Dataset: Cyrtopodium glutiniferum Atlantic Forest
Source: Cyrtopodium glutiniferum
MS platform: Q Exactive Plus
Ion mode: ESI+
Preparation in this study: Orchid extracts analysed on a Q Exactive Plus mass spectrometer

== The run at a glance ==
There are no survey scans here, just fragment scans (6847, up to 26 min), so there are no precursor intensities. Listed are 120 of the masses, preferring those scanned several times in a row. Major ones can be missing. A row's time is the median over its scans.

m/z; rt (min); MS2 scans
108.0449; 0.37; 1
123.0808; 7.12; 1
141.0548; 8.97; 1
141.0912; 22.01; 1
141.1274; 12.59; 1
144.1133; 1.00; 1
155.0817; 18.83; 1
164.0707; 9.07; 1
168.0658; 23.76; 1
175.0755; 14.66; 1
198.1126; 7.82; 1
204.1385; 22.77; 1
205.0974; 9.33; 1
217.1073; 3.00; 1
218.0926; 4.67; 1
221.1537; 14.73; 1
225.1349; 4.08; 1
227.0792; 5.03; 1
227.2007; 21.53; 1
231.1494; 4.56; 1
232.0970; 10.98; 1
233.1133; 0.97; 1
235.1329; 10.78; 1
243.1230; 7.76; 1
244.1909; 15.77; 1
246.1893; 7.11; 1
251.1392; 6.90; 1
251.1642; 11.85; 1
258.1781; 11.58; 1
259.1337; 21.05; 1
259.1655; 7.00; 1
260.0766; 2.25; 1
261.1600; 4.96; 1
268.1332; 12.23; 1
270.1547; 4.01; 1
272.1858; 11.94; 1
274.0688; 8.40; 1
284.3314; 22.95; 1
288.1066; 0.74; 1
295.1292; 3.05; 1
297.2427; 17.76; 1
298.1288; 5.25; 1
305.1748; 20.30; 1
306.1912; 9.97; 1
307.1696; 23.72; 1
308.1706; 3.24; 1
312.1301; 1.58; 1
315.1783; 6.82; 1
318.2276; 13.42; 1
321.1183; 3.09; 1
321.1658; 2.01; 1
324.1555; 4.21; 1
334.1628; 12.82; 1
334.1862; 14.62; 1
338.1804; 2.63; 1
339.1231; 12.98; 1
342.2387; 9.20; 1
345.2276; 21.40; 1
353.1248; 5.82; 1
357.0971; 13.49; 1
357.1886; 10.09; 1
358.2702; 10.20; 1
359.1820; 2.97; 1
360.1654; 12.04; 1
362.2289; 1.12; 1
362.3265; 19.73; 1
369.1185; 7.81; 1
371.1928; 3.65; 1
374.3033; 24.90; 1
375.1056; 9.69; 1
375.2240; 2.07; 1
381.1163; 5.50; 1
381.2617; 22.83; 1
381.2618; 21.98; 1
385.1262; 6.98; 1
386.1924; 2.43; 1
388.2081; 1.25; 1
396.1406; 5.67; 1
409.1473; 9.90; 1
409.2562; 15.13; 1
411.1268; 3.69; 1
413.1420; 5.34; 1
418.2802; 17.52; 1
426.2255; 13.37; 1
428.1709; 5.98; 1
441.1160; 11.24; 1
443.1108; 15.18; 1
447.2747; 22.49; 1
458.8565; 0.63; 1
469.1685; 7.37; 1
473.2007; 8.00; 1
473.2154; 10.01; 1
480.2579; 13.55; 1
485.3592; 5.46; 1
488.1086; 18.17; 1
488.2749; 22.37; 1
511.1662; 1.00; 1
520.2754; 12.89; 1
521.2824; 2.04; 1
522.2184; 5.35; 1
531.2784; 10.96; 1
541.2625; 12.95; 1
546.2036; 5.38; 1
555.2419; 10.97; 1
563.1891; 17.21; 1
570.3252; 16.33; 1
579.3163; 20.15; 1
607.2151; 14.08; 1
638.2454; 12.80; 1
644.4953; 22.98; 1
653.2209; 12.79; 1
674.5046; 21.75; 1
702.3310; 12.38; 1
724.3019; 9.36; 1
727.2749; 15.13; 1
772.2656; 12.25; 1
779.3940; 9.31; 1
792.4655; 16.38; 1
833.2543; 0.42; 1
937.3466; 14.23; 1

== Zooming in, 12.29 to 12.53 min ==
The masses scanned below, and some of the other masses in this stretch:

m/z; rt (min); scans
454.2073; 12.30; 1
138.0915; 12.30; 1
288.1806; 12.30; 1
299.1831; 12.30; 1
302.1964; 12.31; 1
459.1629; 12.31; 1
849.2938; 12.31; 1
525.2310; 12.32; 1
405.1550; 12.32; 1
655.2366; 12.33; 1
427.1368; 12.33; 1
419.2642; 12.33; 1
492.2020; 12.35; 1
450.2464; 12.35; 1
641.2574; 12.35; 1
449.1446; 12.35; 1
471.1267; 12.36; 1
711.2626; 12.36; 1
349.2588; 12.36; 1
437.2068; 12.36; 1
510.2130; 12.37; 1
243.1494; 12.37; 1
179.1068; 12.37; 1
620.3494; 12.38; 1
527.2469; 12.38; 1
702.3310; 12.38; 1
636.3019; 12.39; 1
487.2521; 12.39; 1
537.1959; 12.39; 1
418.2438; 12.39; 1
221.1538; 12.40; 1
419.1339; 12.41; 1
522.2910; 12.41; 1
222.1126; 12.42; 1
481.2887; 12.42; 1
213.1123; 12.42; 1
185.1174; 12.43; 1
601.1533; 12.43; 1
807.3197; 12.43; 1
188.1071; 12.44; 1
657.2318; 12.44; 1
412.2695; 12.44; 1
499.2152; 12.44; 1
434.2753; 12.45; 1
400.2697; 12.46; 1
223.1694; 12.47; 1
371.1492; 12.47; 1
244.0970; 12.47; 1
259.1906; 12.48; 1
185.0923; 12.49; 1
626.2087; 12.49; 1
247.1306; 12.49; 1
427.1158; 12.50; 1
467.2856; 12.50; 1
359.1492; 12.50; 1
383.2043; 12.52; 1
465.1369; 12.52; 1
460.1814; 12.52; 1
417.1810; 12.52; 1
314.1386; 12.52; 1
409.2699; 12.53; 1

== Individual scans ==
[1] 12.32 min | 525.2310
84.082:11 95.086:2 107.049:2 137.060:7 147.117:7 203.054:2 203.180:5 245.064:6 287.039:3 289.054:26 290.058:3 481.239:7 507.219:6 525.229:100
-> Fragments with one fitting formula: 147.117 C11H15+, 137.060 C8H9O2+, 107.049 C7H7O+, 95.086 C7H11+.

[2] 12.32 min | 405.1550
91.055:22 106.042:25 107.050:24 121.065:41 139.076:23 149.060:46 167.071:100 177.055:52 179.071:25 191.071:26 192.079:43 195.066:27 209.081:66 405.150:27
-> Likely formula C21H24O8 ([M+H]+, ion C21H25O8+). Estimated probability 0.80.
Fragment ions:
209.081 C11H13O4+
195.066 C10H11O4+
192.079 C11H12O3+•
191.071 C11H11O3+
179.071 C10H11O3+
177.055 C10H9O3+
167.071 C9H11O3+
149.060 C9H9O2+
139.076 C8H11O2+
121.065 C8H9O+
107.050 C7H7O+
106.042 C7H6O+•
91.055 C7H7+
Chance of each structure for C21H24O8 [M+H]+:
Nitidanin, COc1cc(C2Oc3cc(C=CCO)cc(OC)c3OC2CO)cc(OC)c1O, p=0.14
other, p=0.86

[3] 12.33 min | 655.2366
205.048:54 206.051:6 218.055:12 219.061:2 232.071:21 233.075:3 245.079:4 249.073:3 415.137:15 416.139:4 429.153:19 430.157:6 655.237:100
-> Likely formula C32H40O13 ([M+Na]+, ion C32H40NaO13+). Estimated probability 0.98.
Fragment ions:
655.237 C32H40NaO13+ (precursor)
429.153 C21H26NaO8+
415.137 C20H24NaO8+
249.073 C11H14NaO5+
245.079 C12H14NaO4+
232.071 C11H13NaO4+•
218.055 C10H11NaO4+•
205.048 C9H10NaO4+
Chance of each structure for C32H40O13 [M+Na]+:
COc1cc(C(O)C(CO)Oc2c(OC)cc(C(O)C(CO)Oc3c(OC)cc(C=CCO)cc3OC)cc2OC)ccc1O (in silico), p=0.08
COc1cc(C(O)C(CO)Oc2c(OC)cc(C=CCO)cc2OC)ccc1OC(CO)C(O)c1cc(OC)c(O)c(OC)c1 (in silico), p=0.03
other, p=0.89

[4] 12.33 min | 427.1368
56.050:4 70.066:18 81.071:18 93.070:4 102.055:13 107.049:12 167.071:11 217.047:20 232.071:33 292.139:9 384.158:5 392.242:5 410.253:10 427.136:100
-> Appears at about the same time as scan 2, and together they fit one molecule, C21H24O8, as [M+H]+ there and [M+Na]+ here. From this scan alone: Fragments with one fitting formula: 107.049 C7H7O+, 102.055 C4H8NO2+, 93.070 C7H9+, 81.071 C6H9+.

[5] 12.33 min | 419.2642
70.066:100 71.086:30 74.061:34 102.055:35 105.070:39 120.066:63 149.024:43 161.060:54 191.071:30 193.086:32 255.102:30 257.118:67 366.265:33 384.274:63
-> Fragments with one fitting formula: 149.024 C8H5O3+, 120.066 C4H10NO3+, 105.070 C8H9+, 102.055 C4H8NO2+, 74.061 C3H8NO+, 71.086 C5H11+, 70.066 C4H8N+.

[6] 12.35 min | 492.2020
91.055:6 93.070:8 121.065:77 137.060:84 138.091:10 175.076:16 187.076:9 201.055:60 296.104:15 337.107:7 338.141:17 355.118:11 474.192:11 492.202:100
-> The ion is C28H30NO7+. Estimated probability 0.99.
Fragment ions:
492.202 C28H30NO7+ (precursor)
474.192 C28H28NO6+
355.118 C20H19O6+
338.141 C20H20NO4+
201.055 C12H9O3+
187.076 C12H11O2+
175.076 C11H11O2+
138.091 C8H12NO+
137.060 C8H9O2+
121.065 C8H9O+
93.070 C7H9+
91.055 C7H7+

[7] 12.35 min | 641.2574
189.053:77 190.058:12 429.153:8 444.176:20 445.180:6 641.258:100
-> Likely formula C32H42O12 ([M+Na]+, ion C32H42NaO12+). Estimated probability 0.99. Class: Dibenzylbutane lignans.
Fragment ions:
641.258 C32H42NaO12+ (precursor)
444.176 C22H29NaO8+•
429.153 C21H26NaO8+
189.053 C9H10NaO3+
Chance of each structure for C32H42O12 [M+Na]+:
COc1cc(C(O)C(CO)Oc2c(OC)cc(CC(CO)C(CO)Cc3cc(OC)c(O)c(OC)c3)cc2OC)ccc1O (in silico), p=0.19
other, p=0.81

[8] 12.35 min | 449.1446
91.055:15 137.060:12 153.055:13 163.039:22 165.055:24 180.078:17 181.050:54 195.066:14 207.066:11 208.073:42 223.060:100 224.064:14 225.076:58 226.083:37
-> The ion is C22H25O10+. Estimated probability 1.00. Class: Organooxygen compounds.
Fragment ions:
225.076 C11H13O5+
223.060 C11H11O5+
208.073 C11H12O4+•
207.066 C11H11O4+
195.066 C10H11O4+
181.050 C9H9O4+
180.078 C10H12O3+•
165.055 C9H9O3+
163.039 C9H7O3+
153.055 C8H9O3+
137.060 C8H9O2+
91.055 C7H7+

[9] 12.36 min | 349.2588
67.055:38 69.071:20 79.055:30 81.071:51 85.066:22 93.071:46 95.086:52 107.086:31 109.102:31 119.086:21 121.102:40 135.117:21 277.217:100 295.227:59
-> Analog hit: FA 18:1;O2 | [M+H]+ | delta +34.0055 | +H2O2. Ion C18H37O6+, neutral C18H36O6. The scaffold is a hypothesis.
Fragment ions:
295.227 C18H31O3+
135.117 C10H15+
121.102 C9H13+
119.086 C9H11+
109.102 C8H13+
107.086 C8H11+
95.086 C7H11+
93.071 C7H9+
85.066 C5H9O+
81.071 C6H9+
79.055 C6H7+
69.071 C5H9+
67.055 C5H7+

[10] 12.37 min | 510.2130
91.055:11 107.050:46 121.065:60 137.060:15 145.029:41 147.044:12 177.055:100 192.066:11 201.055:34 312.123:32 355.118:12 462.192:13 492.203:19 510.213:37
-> [M+H]+ of C28H31NO8, probably Erythro-canabisine H, COc1cc(C(O)C(CO)Oc2ccc(C=CC(=O)NCCc3ccc(O)cc3)cc2OC)ccc1O. Estimated probability 0.73. Class: Lignan glycosides.
Fragment ions:
510.213 C28H32NO8+ (precursor)
492.203 C28H30NO7+
462.192 C27H28NO6+
355.118 C20H19O6+
312.123 C18H18NO4+
201.055 C12H9O3+
192.066 C10H10NO3+
177.055 C10H9O3+ feruloyl acylium
147.044 C9H7O2+ coumaroyl acylium
145.029 C9H5O2+
137.060 C8H9O2+
121.065 C8H9O+
107.050 C7H7O+ hydroxybenzyl
91.055 C7H7+ benzyl/tropylium
Chance of each structure for C28H31NO8 [M+H]+:
Erythro-canabisine H, COc1cc(C(O)C(CO)Oc2ccc(C=CC(=O)NCCc3ccc(O)cc3)cc2OC)ccc1O, p=0.73
other, p=0.27

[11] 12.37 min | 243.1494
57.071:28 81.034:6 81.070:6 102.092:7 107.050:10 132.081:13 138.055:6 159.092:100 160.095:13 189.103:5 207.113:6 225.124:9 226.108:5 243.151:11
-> The ion is C15H19N2O+. Estimated probability 0.99.
Fragment ions:
243.151 C15H19N2O+ (precursor)
189.103 C11H13N2O+
159.092 C10H11N2+
132.081 C9H10N+
107.050 C7H7O+
102.092 C5H12NO+
81.070 C6H9+
81.034 C5H5O+
57.071 C4H9+

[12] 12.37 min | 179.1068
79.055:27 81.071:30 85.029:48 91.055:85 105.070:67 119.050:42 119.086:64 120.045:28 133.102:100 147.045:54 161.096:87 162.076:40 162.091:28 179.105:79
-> Precursor loses H2O to 161.096, CH2O2 to 133.102, C2H4O2 to 119.086. Fragments with one fitting formula: 133.102 C10H13+, 119.086 C9H11+, 105.070 C8H9+, 91.055 C7H7+, 85.029 C4H5O2+, 79.055 C6H7+.

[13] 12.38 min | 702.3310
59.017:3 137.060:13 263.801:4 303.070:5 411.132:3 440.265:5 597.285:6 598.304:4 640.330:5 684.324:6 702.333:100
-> C38H45FN5O7+ fits the precursor's mass; [M+H]+ of C38H44FN5O7. Structure not assigned.
Fragment ions:
702.333 C38H45FN5O7+ (precursor)
684.324 C38H43FN5O6+
598.304 C34H40N5O5+
597.285 C35H39N3O6+•
303.070 C17H8FN4O+
137.060 C8H9O2+

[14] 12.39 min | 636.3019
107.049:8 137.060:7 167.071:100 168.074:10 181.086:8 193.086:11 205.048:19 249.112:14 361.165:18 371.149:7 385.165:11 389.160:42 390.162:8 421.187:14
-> Comes out with scan 7, and together they fit one molecule, C32H42O12, as [M+Na]+ there and [M+NH4]+ here. So this ion is probably C32H46NO12+.
Fragment ions:
421.187 C22H29O8+
249.112 C14H17O4+
181.086 C10H13O3+
167.071 C9H11O3+
137.060 C8H9O2+
107.049 C7H7O+
Chance of each structure for C32H42O12 [M+NH4]+:
COc1cc(C(O)C(CO)Oc2c(OC)cc(CC(CO)C(CO)Cc3cc(OC)c(O)c(OC)c3)cc2OC)ccc1O (in silico), p=0.10
other, p=0.90

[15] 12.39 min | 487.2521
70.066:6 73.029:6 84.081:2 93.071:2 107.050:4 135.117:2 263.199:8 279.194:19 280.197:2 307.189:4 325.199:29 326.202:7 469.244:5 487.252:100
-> Precursor loses H2O to 469.244, C6H10O5 to 325.199, C6H12O6 to 307.189. Fragments with one fitting formula: 135.117 C10H15+, 107.050 C7H7O+, 93.071 C7H9+, 84.081 C5H10N+, 73.029 C3H5O2+, 70.066 C4H8N+.

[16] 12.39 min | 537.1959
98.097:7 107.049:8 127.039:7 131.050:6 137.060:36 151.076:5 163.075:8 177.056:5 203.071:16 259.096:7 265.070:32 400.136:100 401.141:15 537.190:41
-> Fragments with one fitting formula: 151.076 C9H11O2+, 127.039 C6H7O3+, 107.049 C7H7O+, 98.097 C6H12N+.

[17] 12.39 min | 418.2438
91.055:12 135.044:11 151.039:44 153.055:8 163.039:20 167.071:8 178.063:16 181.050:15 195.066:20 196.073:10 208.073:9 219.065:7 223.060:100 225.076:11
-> Fragments with one fitting formula: 153.055 C8H9O3+, 151.039 C8H7O3+, 91.055 C7H7+.

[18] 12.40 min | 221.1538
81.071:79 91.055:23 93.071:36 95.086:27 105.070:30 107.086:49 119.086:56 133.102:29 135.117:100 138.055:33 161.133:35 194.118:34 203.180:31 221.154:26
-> The ion is C14H21O2+. Estimated probability 1.00.
Fragment ions:
221.154 C14H21O2+ (precursor)
161.133 C12H17+
135.117 C10H15+
133.102 C10H13+
119.086 C9H11+
107.086 C8H11+
105.070 C8H9+
95.086 C7H11+
93.071 C7H9+
91.055 C7H7+
81.071 C6H9+

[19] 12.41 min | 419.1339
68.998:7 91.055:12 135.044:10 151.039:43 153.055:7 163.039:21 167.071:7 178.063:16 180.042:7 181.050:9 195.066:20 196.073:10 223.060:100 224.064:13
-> The ion is C21H23O9+. Estimated probability 1.00.
Fragment ions:
223.060 C11H11O5+
195.066 C10H11O4+
181.050 C9H9O4+
178.063 C10H10O3+•
167.071 C9H11O3+
163.039 C9H7O3+
153.055 C8H9O3+
151.039 C8H7O3+
135.044 C8H7O2+
91.055 C7H7+
68.998 C3HO2+

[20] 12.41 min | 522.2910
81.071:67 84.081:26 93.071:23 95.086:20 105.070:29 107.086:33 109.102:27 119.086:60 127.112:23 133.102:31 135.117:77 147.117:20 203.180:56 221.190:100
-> The ion is C24H44NO11+. Estimated probability 0.95.
Fragment ions:
221.190 C15H25O+
203.180 C15H23+
147.117 C11H15+
135.117 C10H15+
133.102 C10H13+
127.112 C8H15O+
119.086 C9H11+
109.102 C8H13+
107.086 C8H11+
105.070 C8H9+
95.086 C7H11+
93.071 C7H9+
81.071 C6H9+

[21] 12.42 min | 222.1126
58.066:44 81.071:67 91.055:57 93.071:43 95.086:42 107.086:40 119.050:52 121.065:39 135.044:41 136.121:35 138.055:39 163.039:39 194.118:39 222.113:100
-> Tentative composition C12H16NO3+. Estimated probability 0.74.
Fragment ions:
222.113 C12H16NO3+ (precursor)
194.118 C11H16NO2+
163.039 C9H7O3+
138.055 C7H8NO2+
135.044 C8H7O2+
121.065 C8H9O+
119.050 C8H7O+
107.086 C8H11+
95.086 C7H11+
93.071 C7H9+
91.055 C7H7+
81.071 C6H9+
58.066 C3H8N+

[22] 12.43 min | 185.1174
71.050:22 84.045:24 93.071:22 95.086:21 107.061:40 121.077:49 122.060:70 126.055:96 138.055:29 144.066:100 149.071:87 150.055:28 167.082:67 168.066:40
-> Likely formula C10H16O3 ([M+H]+, ion C10H17O3+). Much of the strong signal is not assigned to this ion.

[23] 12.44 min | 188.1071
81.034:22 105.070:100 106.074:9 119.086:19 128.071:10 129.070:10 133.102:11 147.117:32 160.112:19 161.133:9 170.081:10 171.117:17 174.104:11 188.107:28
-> The ion is C12H14NO+. Estimated probability 0.98.
Fragment ions:
188.107 C12H14NO+ (precursor)
160.112 C11H14N+
133.102 C10H13+
129.070 C10H9+
119.086 C9H11+
105.070 C8H9+
81.034 C5H5O+

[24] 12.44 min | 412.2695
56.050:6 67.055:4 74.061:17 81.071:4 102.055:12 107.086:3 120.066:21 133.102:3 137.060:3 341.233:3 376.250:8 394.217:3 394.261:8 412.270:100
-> The ion is C22H38NO6+. Estimated probability 0.98.
Fragment ions:
412.270 C22H38NO6+ (precursor)
394.261 C22H36NO5+
376.250 C22H34NO4+
341.233 C19H33O5+
137.060 C8H9O2+
133.102 C10H13+
120.066 C4H10NO3+
107.086 C8H11+
102.055 C4H8NO2+
81.071 C6H9+
74.061 C3H8NO+
67.055 C5H7+
56.050 C3H6N+

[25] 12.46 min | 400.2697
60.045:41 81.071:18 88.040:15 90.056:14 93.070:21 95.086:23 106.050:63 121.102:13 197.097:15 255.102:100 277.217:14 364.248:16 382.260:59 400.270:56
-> Likely formula C21H37NO6 ([M+H]+, ion C21H38NO6+). Estimated probability 0.79.
Fragment ions:
400.270 C21H38NO6+ (precursor)
382.260 C21H36NO5+
277.217 C18H29O2+
197.097 C14H13O+
121.102 C9H13+
106.050 C3H8NO3+
95.086 C7H11+
93.070 C7H9+
90.056 C3H8NO2+
88.040 C3H6NO2+
81.071 C6H9+
60.045 C2H6NO+

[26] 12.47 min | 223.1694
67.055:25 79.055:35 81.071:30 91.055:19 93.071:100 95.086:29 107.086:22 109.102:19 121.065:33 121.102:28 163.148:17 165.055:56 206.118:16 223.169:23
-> The ion is C14H23O2+. Estimated probability 1.00.
Fragment ions:
223.169 C14H23O2+ (precursor)
163.148 C12H19+
121.102 C9H13+
121.065 C8H9O+
109.102 C8H13+
107.086 C8H11+
95.086 C7H11+
93.071 C7H9+
91.055 C7H7+
81.071 C6H9+
79.055 C6H7+
67.055 C5H7+

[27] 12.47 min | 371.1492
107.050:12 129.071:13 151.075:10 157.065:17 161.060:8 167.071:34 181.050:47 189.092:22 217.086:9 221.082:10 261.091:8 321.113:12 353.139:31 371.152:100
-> The ion is C21H23O6+. Estimated probability 1.00.
Fragment ions:
371.152 C21H23O6+ (precursor)
353.139 C21H21O5+
321.113 C20H17O4+
261.091 C18H13O2+
221.082 C12H13O4+
217.086 C13H13O3+
189.092 C12H13O2+
181.050 C9H9O4+
167.071 C9H11O3+
161.060 C10H9O2+
157.065 C11H9O+
151.075 C9H11O2+
129.071 C10H9+
107.050 C7H7O+

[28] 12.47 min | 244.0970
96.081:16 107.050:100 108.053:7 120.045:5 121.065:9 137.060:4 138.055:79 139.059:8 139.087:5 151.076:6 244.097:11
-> Likely formula C14H13NO3 ([M+H]+, ion C14H14NO3+). Estimated probability 0.98.
Fragment ions:
244.097 C14H14NO3+ (precursor)
151.076 C9H11O2+
138.055 C7H8NO2+
137.060 C8H9O2+
121.065 C8H9O+
120.045 C7H6NO+
107.050 C7H7O+
96.081 C6H10N+
Chance of each structure for C14H13NO3 [M+H]+:
(4-hydroxyphenyl)methyl 4-aminobenzoate, Nc1ccc(C(=O)OCc2ccc(O)cc2)cc1, p=0.05
4-[(2-hydroxyphenyl)methylamino]benzoic acid, O=C(O)c1ccc(NCc2ccccc2O)cc1, p=0.04
4-[(4-hydroxyphenyl)methylamino]benzoic acid, O=C(O)c1ccc(NCc2ccc(O)cc2)cc1, p=0.04
other, p=0.87

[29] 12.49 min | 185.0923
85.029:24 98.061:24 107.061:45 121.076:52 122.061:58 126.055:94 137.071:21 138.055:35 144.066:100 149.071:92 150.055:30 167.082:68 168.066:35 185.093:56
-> The ion is C8H13N2O3+. Estimated probability 0.99.
Fragment ions:
185.093 C8H13N2O3+ (precursor)
168.066 C8H10NO3+
167.082 C8H11N2O2+
150.055 C8H8NO2+
149.071 C8H9N2O+
144.066 C6H10NO3+
138.055 C7H8NO2+
137.071 C7H9N2O+
126.055 C6H8NO2+
122.061 C7H8NO+
121.076 C7H9N2+
107.061 C6H7N2+
98.061 C5H8NO+
85.029 C4H5O2+

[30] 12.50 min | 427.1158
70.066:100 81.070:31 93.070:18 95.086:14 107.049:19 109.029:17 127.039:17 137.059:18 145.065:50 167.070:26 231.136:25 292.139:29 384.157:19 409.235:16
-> Fragments with one fitting formula: 127.039 C6H7O3+, 109.029 C6H5O2+, 107.049 C7H7O+, 95.086 C7H11+, 93.070 C7H9+, 81.070 C6H9+, 70.066 C4H8N+.

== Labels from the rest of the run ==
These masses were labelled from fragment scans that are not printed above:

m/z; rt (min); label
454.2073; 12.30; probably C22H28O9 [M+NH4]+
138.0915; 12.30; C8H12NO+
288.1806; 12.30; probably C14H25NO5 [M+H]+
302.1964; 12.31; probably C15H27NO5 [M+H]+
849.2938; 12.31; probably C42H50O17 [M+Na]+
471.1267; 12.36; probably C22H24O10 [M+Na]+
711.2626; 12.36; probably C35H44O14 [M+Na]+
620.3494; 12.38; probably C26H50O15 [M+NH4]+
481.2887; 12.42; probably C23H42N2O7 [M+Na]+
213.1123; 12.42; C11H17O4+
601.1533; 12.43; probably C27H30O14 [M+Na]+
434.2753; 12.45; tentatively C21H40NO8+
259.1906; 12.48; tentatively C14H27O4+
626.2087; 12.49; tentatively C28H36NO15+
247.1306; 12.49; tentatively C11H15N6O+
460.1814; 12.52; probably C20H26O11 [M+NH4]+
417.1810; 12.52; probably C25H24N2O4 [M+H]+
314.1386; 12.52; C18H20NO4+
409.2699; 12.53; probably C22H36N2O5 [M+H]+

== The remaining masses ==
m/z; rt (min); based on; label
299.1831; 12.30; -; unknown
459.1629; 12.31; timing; probably [M+Na]+ of the molecule that gives 454.2073 (C22H28O9)
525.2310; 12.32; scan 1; unknown
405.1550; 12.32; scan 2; probably C21H24O8 [M+H]+
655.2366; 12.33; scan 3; probably C32H40O13 [M+Na]+
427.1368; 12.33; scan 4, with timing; probably [M+Na]+ of the molecule that gives 405.1550 (C21H24O8)
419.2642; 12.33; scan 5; unknown
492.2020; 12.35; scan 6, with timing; probably [M+H-H2O]+ of the molecule that gives 510.2130 (likely Erythro-canabisine H)
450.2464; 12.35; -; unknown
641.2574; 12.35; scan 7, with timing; probably [M+Na]+ of the molecule that gives 636.3019 (C32H42O12)
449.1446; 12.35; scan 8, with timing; probably [M+H]+ of the molecule that gives 471.1267 (C22H24O10)
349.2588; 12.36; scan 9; probably C18H36O6 [M+H]+
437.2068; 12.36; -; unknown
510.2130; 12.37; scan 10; likely Erythro-canabisine H, C28H31NO8 [M+H]+
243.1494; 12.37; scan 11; C15H19N2O+
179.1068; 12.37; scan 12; unknown
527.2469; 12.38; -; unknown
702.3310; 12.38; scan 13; probably C38H44FN5O7 [M+H]+
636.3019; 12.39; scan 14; probably C32H42O12 [M+NH4]+
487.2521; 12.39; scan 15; unknown
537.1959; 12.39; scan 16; unknown
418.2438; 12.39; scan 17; unknown
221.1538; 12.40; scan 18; C14H21O2+
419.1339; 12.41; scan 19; C21H23O9+
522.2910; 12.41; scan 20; C24H44NO11+
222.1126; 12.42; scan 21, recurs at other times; tentatively C12H16NO3+ (perhaps background, or a peak's tail)
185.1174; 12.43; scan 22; probably C10H16O3 [M+H]+ (the spectrum may be mixed)
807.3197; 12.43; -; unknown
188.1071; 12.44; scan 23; C12H14NO+
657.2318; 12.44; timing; probably [M+K]+ of the molecule that gives 636.3019 (C32H42O12)
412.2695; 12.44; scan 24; C22H38NO6+
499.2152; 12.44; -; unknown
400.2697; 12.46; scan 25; probably C21H37NO6 [M+H]+
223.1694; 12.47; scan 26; C14H23O2+
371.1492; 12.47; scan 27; C21H23O6+
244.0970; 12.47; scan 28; probably C14H13NO3 [M+H]+
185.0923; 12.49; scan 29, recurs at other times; C8H13N2O3+ (perhaps background, or a peak's tail)
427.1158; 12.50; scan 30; unknown
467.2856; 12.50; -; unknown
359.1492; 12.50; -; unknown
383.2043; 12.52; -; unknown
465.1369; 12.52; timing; probably [M+Na]+ of the molecule that gives 460.1814 (C20H26O11)

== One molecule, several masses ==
- At 12.30 min, 2 masses probably come from one molecule, C22H28O9: 454.2073 [M+NH4]+ and 459.1629 [M+Na]+.
- At 12.32 min, 2 masses probably come from one molecule, C21H24O8: 405.1550 [M+H]+ and 427.1368 [M+Na]+.
- At 12.36 min, 2 masses probably come from one molecule, C22H24O10: 471.1267 [M+Na]+ and 449.1446 [M+H]+.
- At 12.37 min, 2 masses probably come from one molecule, likely Erythro-canabisine H (C28H31NO8): 510.2130 [M+H]+ and 492.2020 [M+H-H2O]+.
- At 12.39 min, 3 masses probably come from one molecule, C32H42O12: 636.3019 [M+NH4]+, 641.2574 [M+Na]+ and 657.2318 [M+K]+.
- At 12.52 min, 2 masses probably come from one molecule, C20H26O11: 460.1814 [M+NH4]+ and 465.1369 [M+Na]+.